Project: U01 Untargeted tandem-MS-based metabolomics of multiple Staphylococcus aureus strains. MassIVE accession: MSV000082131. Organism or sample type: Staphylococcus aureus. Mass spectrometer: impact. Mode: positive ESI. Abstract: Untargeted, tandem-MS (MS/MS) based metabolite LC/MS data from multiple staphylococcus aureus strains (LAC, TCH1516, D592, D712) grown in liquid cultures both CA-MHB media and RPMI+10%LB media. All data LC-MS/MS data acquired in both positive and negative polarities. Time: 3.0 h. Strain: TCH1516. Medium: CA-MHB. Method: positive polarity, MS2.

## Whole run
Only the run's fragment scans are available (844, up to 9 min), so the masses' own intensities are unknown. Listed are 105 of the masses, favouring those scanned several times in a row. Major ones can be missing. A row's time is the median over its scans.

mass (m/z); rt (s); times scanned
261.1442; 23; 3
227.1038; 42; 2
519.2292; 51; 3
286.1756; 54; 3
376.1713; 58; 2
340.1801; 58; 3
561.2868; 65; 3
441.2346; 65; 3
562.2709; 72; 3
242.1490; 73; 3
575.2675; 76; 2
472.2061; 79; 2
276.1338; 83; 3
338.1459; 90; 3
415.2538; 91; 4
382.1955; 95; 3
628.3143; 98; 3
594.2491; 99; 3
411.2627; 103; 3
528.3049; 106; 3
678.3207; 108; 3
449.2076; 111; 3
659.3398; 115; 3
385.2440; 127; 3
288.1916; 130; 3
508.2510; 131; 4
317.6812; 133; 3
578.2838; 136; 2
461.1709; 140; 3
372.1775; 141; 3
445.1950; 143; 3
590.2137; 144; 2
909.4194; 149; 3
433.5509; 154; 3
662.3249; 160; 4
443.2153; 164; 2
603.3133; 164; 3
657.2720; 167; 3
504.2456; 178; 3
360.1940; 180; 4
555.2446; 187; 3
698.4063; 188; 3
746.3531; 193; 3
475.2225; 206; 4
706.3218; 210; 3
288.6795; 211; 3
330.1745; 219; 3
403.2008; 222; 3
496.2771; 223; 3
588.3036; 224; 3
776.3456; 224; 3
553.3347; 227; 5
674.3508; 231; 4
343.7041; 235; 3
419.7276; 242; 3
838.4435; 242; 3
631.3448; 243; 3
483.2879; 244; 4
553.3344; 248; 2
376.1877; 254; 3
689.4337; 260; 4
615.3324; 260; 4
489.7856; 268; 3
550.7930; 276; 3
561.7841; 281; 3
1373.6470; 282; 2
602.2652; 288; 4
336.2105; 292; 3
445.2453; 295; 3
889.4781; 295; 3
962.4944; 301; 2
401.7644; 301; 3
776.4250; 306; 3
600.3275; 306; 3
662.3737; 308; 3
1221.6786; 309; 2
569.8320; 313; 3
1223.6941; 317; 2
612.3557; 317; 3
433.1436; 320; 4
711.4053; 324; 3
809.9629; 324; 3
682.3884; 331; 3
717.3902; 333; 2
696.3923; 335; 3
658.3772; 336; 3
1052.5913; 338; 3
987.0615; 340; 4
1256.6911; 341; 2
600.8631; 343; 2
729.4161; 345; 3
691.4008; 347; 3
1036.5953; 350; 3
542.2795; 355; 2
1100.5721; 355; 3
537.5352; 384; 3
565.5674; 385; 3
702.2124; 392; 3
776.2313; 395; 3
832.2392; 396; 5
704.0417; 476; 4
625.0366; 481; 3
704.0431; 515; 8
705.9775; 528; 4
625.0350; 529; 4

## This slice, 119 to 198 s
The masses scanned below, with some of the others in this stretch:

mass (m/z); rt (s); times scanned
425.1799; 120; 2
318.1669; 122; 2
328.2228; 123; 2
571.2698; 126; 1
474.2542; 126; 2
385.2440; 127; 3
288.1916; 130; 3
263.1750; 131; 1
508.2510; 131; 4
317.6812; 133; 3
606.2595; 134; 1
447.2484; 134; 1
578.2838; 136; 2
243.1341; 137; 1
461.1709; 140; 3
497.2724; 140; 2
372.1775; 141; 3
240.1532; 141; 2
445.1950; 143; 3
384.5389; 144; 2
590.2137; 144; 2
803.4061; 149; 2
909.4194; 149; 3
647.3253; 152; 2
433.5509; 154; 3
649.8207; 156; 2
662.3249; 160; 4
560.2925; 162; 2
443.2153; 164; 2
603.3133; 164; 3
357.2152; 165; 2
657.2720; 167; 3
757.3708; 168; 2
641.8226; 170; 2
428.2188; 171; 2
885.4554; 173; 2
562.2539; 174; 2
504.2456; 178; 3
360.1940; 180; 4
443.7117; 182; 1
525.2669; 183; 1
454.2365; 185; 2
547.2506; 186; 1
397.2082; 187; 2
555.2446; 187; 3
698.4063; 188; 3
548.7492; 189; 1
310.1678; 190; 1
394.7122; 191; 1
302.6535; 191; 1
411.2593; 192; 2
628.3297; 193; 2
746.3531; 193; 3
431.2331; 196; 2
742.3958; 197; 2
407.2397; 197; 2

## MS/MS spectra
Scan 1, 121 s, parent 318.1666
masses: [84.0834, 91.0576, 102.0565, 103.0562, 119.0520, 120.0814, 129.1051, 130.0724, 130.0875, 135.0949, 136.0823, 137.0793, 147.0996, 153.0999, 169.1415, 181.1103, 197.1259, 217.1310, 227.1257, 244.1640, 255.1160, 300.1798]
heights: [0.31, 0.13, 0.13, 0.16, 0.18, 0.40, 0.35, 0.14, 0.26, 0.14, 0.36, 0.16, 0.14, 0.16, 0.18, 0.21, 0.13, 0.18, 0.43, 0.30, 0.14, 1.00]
Tentative composition C13H24N3O6+. This scan alone may not settle the call.

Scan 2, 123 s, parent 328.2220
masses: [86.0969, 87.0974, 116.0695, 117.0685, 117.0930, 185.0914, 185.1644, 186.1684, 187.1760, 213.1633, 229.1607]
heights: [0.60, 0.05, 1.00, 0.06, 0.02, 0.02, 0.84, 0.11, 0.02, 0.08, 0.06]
Ion C16H30N3O4+, likely [M+H]+ of C16H29N3O4; structure open. Confidence 0.97. Class: Carboxylic acids and derivatives.
Annotated peaks:
86.0969: C5H12N+
116.0695: C5H10NO2+
117.0685: C9H9+
185.1644: C10H21N2O+ loss of C6H9NO3
Chance of each structure for C16H29N3O4 [M+H]+:
Ile-Val-Pro, CCC(C)C(N)C(=O)NC(C(=O)N1CCCC1C(=O)O)C(C)C, p=10%
Val-Ile-Pro, CCC(C)C(NC(=O)C(N)C(C)C)C(=O)N1CCCC1C(=O)O, p=8%
Leu-Val-Pro, CC(C)CC(N)C(=O)NC(C(=O)N1CCCC1C(=O)O)C(C)C, p=6%
Val-Leu-Pro, CC(C)CC(NC(=O)C(N)C(C)C)C(=O)N1CCCC1C(=O)O, p=4%
something else, p=72%

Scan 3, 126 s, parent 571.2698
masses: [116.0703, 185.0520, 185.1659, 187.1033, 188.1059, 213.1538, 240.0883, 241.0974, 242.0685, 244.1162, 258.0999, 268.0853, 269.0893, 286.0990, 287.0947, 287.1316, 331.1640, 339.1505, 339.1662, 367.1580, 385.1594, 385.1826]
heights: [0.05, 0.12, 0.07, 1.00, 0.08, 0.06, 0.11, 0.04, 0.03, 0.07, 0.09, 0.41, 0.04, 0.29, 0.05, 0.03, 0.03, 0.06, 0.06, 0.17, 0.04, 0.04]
Ion C24H39N6O10+, likely [M+H]+ of C24H38N6O10; structure open. Confidence 0.78.
Annotated peaks:
116.0703: C5H10NO2+
258.0999: C17H12N3+
286.0990: C6H16N5O8+

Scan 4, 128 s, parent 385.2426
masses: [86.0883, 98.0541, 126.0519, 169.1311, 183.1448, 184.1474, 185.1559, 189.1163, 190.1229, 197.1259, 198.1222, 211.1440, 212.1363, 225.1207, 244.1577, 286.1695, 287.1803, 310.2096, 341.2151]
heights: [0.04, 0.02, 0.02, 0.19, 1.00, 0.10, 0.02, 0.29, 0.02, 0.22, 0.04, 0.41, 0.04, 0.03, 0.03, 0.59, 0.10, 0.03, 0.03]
The ion is C18H33N4O5+. This scan alone may not settle the call.

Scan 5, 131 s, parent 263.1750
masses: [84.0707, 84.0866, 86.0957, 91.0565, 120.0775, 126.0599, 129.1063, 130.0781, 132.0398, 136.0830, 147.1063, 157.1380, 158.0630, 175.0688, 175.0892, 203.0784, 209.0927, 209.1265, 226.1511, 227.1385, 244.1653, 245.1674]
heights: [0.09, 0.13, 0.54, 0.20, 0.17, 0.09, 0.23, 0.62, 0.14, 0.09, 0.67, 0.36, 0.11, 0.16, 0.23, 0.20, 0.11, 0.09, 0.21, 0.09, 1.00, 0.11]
Tentative composition C15H23N2O2+. Much of the strong signal is not assigned to this ion.

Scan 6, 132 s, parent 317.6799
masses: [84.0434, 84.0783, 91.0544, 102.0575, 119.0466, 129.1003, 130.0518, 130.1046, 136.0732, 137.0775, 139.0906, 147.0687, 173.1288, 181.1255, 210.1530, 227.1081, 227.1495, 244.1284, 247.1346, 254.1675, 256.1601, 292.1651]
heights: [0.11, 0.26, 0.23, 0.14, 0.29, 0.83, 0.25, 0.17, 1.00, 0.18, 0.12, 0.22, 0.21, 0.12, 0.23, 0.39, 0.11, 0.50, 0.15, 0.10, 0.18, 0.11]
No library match. No confident formula. Low-mass fragments fit 91.0544 C7H7+. Often a marker: 91.0544 (benzyl or tropylium); isomers are possible.

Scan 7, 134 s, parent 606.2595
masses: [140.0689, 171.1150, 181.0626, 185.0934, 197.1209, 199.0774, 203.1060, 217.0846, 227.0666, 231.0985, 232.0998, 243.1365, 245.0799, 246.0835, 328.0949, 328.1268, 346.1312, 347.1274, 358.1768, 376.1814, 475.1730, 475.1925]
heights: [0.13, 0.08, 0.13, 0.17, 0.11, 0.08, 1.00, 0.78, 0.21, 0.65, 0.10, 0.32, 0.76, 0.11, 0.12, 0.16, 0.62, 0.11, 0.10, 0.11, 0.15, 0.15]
Ion C24H40N5O13+, likely [M+H]+ of C24H39N5O13; structure open. This scan alone may not settle the call. Confidence 0.89.
Annotated peaks:
140.0689: C7H10NO2+
171.1150: C13H15+
203.1060: C13H15O2+
217.0846: C13H13O3+
227.0666: C9H11N2O5+
243.1365: C16H19O2+
328.1268: C17H18N3O4+
347.1274: C10H23N2O11+

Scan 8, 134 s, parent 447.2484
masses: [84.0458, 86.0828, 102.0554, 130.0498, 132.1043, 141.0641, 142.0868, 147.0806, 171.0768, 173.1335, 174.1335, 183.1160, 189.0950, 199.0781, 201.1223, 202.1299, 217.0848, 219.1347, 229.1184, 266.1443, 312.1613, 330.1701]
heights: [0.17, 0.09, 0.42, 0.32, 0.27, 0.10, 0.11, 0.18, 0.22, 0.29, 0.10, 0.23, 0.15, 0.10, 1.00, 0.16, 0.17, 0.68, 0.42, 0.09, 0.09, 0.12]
Tentative composition C24H35N2O6+. Confidence 0.60.
Annotated peaks:
102.0554: C4H8NO2+
130.0498: C5H8NO3+
141.0641: C6H9N2O2+
142.0868: C7H12NO2+
147.0806: C10H11O+
171.0768: C7H11N2O3+
183.1160: C14H15+
201.1223: C9H17N2O3+
217.0848: C13H13O3+
219.1347: C9H19N2O4+
229.1184: C10H17N2O4+
330.1701: C19H24NO4+ loss of C5H11NO2

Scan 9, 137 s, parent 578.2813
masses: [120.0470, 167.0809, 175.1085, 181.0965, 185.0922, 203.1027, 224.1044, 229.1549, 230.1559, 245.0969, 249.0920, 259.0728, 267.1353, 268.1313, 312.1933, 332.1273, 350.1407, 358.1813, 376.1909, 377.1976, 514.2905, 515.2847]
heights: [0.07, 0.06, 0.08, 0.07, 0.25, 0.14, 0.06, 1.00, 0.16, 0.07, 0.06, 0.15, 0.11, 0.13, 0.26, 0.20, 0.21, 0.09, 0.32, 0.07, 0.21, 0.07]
Ion C24H44N5O9S+, likely [M+H]+ of C24H43N5O9S; structure open. Confidence 0.87.
Annotated peaks:
120.0470: C4H10NOS+
167.0809: C8H11N2O2+
181.0965: C9H13N2O2+
185.0922: C8H13N2O3+
203.1027: C8H15N2O4+
229.1549: C11H21N2O3+
249.0920: C14H17O2S+
332.1273: C13H22N3O5S+
350.1407: C14H24NO9+
377.1976: C18H33O6S+

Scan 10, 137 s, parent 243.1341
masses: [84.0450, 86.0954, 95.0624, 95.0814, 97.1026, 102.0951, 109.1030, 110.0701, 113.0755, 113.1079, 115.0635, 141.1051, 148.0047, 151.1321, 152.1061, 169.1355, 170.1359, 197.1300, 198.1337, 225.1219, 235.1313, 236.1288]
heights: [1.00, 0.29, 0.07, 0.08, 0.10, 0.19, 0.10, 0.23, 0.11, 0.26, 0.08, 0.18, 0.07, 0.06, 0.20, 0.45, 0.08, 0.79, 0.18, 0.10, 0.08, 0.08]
Ion C11H19N2O4+, likely [M+H]+ of C11H18N2O4; structure open.

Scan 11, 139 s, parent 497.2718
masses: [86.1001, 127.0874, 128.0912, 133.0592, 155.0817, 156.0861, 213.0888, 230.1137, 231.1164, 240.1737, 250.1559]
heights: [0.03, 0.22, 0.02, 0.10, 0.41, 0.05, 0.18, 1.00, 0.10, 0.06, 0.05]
[M+H]+ of C22H36N6O7; a weak lead is CCC(C)C(NC(=O)C1CCCN1C(=O)CN)C(=O)N1CCCC1C(=O)NC(CC(N)=O)C(=O)O or something close to it. Confidence 0.52. Class: Polypeptides.
Annotated peaks:
133.0592: C4H9N2O3+
155.0817: C7H11N2O2+
240.1737: C17H22N+

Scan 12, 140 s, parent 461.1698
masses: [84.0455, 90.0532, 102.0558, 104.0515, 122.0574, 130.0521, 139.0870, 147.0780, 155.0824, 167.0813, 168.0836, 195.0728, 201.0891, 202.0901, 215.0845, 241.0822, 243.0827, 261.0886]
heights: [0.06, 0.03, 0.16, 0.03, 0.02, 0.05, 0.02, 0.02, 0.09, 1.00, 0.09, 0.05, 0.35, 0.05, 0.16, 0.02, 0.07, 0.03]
Tentative composition C18H29N4O8S+. Confidence 0.85.
Annotated peaks:
102.0558: C4H8NO2+
167.0813: C8H11N2O2+
201.0891: C13H13O2+

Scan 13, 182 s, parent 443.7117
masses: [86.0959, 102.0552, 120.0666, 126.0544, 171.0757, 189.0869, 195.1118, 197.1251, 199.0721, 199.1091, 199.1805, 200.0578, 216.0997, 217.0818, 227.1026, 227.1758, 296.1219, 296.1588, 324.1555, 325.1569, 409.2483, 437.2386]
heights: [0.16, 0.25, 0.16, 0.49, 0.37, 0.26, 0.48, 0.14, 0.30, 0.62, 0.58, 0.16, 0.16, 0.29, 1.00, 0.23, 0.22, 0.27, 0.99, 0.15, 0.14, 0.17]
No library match. No confident formula. Low-mass fragments fit 102.0552 C4H8NO2+, 86.0959 C5H12N+. Often a marker: 86.0959 (leucine or isoleucine immonium); isomers are possible.

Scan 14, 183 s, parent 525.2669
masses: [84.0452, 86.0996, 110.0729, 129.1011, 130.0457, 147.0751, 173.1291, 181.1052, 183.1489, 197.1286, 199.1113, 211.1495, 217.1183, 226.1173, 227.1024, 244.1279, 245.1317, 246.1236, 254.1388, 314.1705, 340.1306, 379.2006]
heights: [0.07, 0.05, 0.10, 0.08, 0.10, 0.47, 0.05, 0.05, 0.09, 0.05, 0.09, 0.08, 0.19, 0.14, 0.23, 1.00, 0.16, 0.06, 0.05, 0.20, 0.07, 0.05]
Tentative composition C23H37N6O8+. Confidence 0.53.
Annotated peaks:
84.0452: C4H6NO+
129.1011: C6H13N2O+
147.0751: C5H11N2O3+
173.1291: C8H17N2O2+
181.1052: C7H17O5+
183.1489: C10H19N2O+
197.1286: C10H17N2O2+
199.1113: C14H15O+
226.1173: C10H16N3O3+
244.1279: C10H18N3O4+
246.1236: C13H16N3O2+
314.1705: C14H24N3O5+

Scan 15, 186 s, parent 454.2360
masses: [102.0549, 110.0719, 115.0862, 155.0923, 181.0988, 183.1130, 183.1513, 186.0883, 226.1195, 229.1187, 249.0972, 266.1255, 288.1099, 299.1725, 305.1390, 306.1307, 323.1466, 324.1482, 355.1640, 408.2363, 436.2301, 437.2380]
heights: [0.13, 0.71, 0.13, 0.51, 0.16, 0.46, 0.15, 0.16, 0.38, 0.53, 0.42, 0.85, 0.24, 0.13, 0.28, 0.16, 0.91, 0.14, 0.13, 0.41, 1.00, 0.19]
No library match. No confident formula. Low-mass fragments fit 115.0862 C5H11N2O+, 102.0549 C4H8NO2+.

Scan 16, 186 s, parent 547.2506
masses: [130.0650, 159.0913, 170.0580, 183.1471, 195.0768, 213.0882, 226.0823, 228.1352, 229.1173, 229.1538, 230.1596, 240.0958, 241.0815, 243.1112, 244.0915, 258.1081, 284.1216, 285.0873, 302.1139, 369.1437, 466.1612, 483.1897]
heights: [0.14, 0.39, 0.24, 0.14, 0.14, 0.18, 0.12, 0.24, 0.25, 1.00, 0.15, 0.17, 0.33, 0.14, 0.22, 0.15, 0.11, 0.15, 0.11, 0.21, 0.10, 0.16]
Ion C25H35N6O8+, likely [M+H]+ of C25H34N6O8; structure open. Confidence 0.91. Class: Polypeptides. This scan alone may not settle the call.
Annotated peaks:
130.0650: C9H8N+
159.0913: C10H11N2+
195.0768: C9H11N2O3+
226.0823: C9H12N3O4+
229.1538: C11H21N2O3+
240.0958: C10H14N3O4+
243.1112: C14H15N2O2+
244.0915: C9H14N3O5+
258.1081: C10H16N3O5+
284.1216: C12H18N3O5+
302.1139: C15H16N3O4+
369.1437: C20H21N2O5+ loss of C5H14N4O3
Chance of each structure for C25H34N6O8 [M+H]+:
CC(C)C(NC(=O)C(CCC(N)=O)NC(=O)C(CC(=O)O)NC(=O)C(N)Cc1c[nH]c2ccccc12)C(=O)O (in silico), p=19%
something else, p=81%

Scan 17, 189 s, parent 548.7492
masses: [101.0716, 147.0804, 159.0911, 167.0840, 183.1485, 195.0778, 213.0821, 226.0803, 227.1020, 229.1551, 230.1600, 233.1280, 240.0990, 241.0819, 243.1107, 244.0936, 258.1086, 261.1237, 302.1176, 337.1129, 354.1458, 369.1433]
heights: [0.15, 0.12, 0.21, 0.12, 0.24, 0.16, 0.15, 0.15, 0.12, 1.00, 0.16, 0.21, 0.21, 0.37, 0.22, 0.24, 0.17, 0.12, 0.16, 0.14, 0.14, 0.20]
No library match. No confident formula. Low-mass fragments fit 101.0716 C4H9N2O+.

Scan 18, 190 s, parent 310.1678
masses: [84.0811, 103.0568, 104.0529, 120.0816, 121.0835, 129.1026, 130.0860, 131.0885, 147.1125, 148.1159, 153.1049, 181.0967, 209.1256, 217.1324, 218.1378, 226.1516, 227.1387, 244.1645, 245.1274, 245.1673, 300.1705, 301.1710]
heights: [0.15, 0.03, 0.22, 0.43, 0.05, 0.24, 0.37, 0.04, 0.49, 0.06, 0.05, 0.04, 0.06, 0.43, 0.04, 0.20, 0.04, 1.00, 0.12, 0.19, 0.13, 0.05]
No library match. No confident formula. Low-mass fragments fit 129.1026 C6H13N2O+, 84.0811 C5H10N+. Often a marker: 84.0811 (lysine or pipecolate immonium); isomers are possible.

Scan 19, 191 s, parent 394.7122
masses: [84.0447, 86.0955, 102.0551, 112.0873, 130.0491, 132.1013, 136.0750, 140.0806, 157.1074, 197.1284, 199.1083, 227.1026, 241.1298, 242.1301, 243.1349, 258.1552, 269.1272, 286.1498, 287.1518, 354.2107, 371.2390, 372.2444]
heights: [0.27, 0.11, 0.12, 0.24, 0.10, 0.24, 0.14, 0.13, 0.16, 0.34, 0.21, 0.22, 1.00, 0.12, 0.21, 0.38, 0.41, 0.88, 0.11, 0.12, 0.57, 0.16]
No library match. No confident formula. Low-mass fragments fit 130.0491 C5H8NO3+, 102.0551 C4H8NO2+, 86.0955 C5H12N+, 84.0447 C4H6NO+. Often a marker: 84.0447 (glutamate or glutamine fragment); isomers are possible.

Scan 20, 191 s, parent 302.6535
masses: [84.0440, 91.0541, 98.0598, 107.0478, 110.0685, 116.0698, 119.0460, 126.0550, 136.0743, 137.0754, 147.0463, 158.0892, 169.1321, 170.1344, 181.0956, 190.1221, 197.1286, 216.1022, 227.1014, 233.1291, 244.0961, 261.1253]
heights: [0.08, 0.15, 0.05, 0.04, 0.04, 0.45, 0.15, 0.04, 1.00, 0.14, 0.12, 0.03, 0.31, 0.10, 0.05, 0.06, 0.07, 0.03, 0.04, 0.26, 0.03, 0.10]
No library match. No confident formula. Low-mass fragments fit 91.0541 C7H7+, 84.0440 C4H6NO+.

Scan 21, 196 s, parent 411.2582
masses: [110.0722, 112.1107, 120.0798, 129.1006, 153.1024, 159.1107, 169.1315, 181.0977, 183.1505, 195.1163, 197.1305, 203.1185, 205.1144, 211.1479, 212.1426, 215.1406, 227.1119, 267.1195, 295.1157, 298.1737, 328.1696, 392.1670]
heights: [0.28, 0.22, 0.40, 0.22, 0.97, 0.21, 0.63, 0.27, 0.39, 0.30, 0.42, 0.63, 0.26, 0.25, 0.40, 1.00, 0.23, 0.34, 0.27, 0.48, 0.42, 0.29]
Tentative composition C20H35N4O5+. Confidence 0.51.
Annotated peaks:
112.1107: C7H14N+
120.0798: C8H10N+
129.1006: C6H13N2O+
153.1024: C8H13N2O+
159.1107: C7H15N2O2+
169.1315: C9H17N2O+
181.0977: C9H13N2O2+
195.1163: C15H15+
197.1305: C15H17+
203.1185: C12H15N2O+
211.1479: C16H19+
212.1426: C15H18N+
227.1119: C9H15N4O3+ loss of C11H20O2
298.1737: C14H24N3O4+ loss of C6H11NO

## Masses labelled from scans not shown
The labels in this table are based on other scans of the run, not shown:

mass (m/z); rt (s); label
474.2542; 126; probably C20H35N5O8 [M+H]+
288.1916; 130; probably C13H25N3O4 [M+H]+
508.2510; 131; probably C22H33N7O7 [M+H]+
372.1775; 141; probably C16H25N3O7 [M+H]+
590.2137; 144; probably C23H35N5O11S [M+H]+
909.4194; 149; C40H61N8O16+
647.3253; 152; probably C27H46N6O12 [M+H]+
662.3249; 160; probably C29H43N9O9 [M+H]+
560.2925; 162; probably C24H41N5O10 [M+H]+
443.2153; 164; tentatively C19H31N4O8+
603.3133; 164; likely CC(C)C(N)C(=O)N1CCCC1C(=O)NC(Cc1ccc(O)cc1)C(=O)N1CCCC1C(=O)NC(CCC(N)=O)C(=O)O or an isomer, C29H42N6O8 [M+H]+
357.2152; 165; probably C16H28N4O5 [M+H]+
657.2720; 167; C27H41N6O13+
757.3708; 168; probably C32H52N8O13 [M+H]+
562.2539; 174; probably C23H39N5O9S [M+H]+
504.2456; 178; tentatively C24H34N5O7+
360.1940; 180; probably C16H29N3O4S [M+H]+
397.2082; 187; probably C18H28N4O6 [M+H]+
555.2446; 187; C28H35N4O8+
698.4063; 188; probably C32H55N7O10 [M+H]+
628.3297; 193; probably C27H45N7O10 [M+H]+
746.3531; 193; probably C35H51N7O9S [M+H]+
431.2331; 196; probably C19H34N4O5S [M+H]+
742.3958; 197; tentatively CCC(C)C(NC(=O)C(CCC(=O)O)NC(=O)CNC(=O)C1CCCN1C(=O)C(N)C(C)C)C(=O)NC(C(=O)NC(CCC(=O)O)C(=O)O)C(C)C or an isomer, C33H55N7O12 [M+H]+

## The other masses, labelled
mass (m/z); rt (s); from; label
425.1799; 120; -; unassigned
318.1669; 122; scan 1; tentatively C13H24N3O6+
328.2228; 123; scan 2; probably C16H29N3O4 [M+H]+
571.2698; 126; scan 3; probably C24H38N6O10 [M+H]+
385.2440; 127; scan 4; probably C18H33N4O5+
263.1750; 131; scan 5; tentatively C15H23N2O2+ (the spectrum may be mixed)
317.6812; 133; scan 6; unassigned
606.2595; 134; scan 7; probably C24H39N5O13 [M+H]+
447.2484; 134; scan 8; tentatively C24H35N2O6+
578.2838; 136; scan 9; probably C24H43N5O9S [M+H]+
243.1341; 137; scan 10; probably C11H18N2O4 [M+H]+
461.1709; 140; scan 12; tentatively C18H29N4O8S+
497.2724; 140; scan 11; tentatively CCC(C)C(NC(=O)C1CCCN1C(=O)CN)C(=O)N1CCCC1C(=O)NC(CC(N)=O)C(=O)O or an isomer, C22H36N6O7 [M+H]+
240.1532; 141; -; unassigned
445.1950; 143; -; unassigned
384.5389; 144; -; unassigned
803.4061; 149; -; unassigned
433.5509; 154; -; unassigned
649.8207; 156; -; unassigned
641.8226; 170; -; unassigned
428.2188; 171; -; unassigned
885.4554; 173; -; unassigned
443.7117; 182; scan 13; unassigned
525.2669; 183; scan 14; tentatively C23H37N6O8+
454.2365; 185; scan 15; unassigned
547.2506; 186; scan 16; probably C25H34N6O8 [M+H]+
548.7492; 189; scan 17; unassigned
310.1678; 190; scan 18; unassigned
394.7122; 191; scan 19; unassigned
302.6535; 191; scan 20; unassigned
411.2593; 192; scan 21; tentatively C20H35N4O5+
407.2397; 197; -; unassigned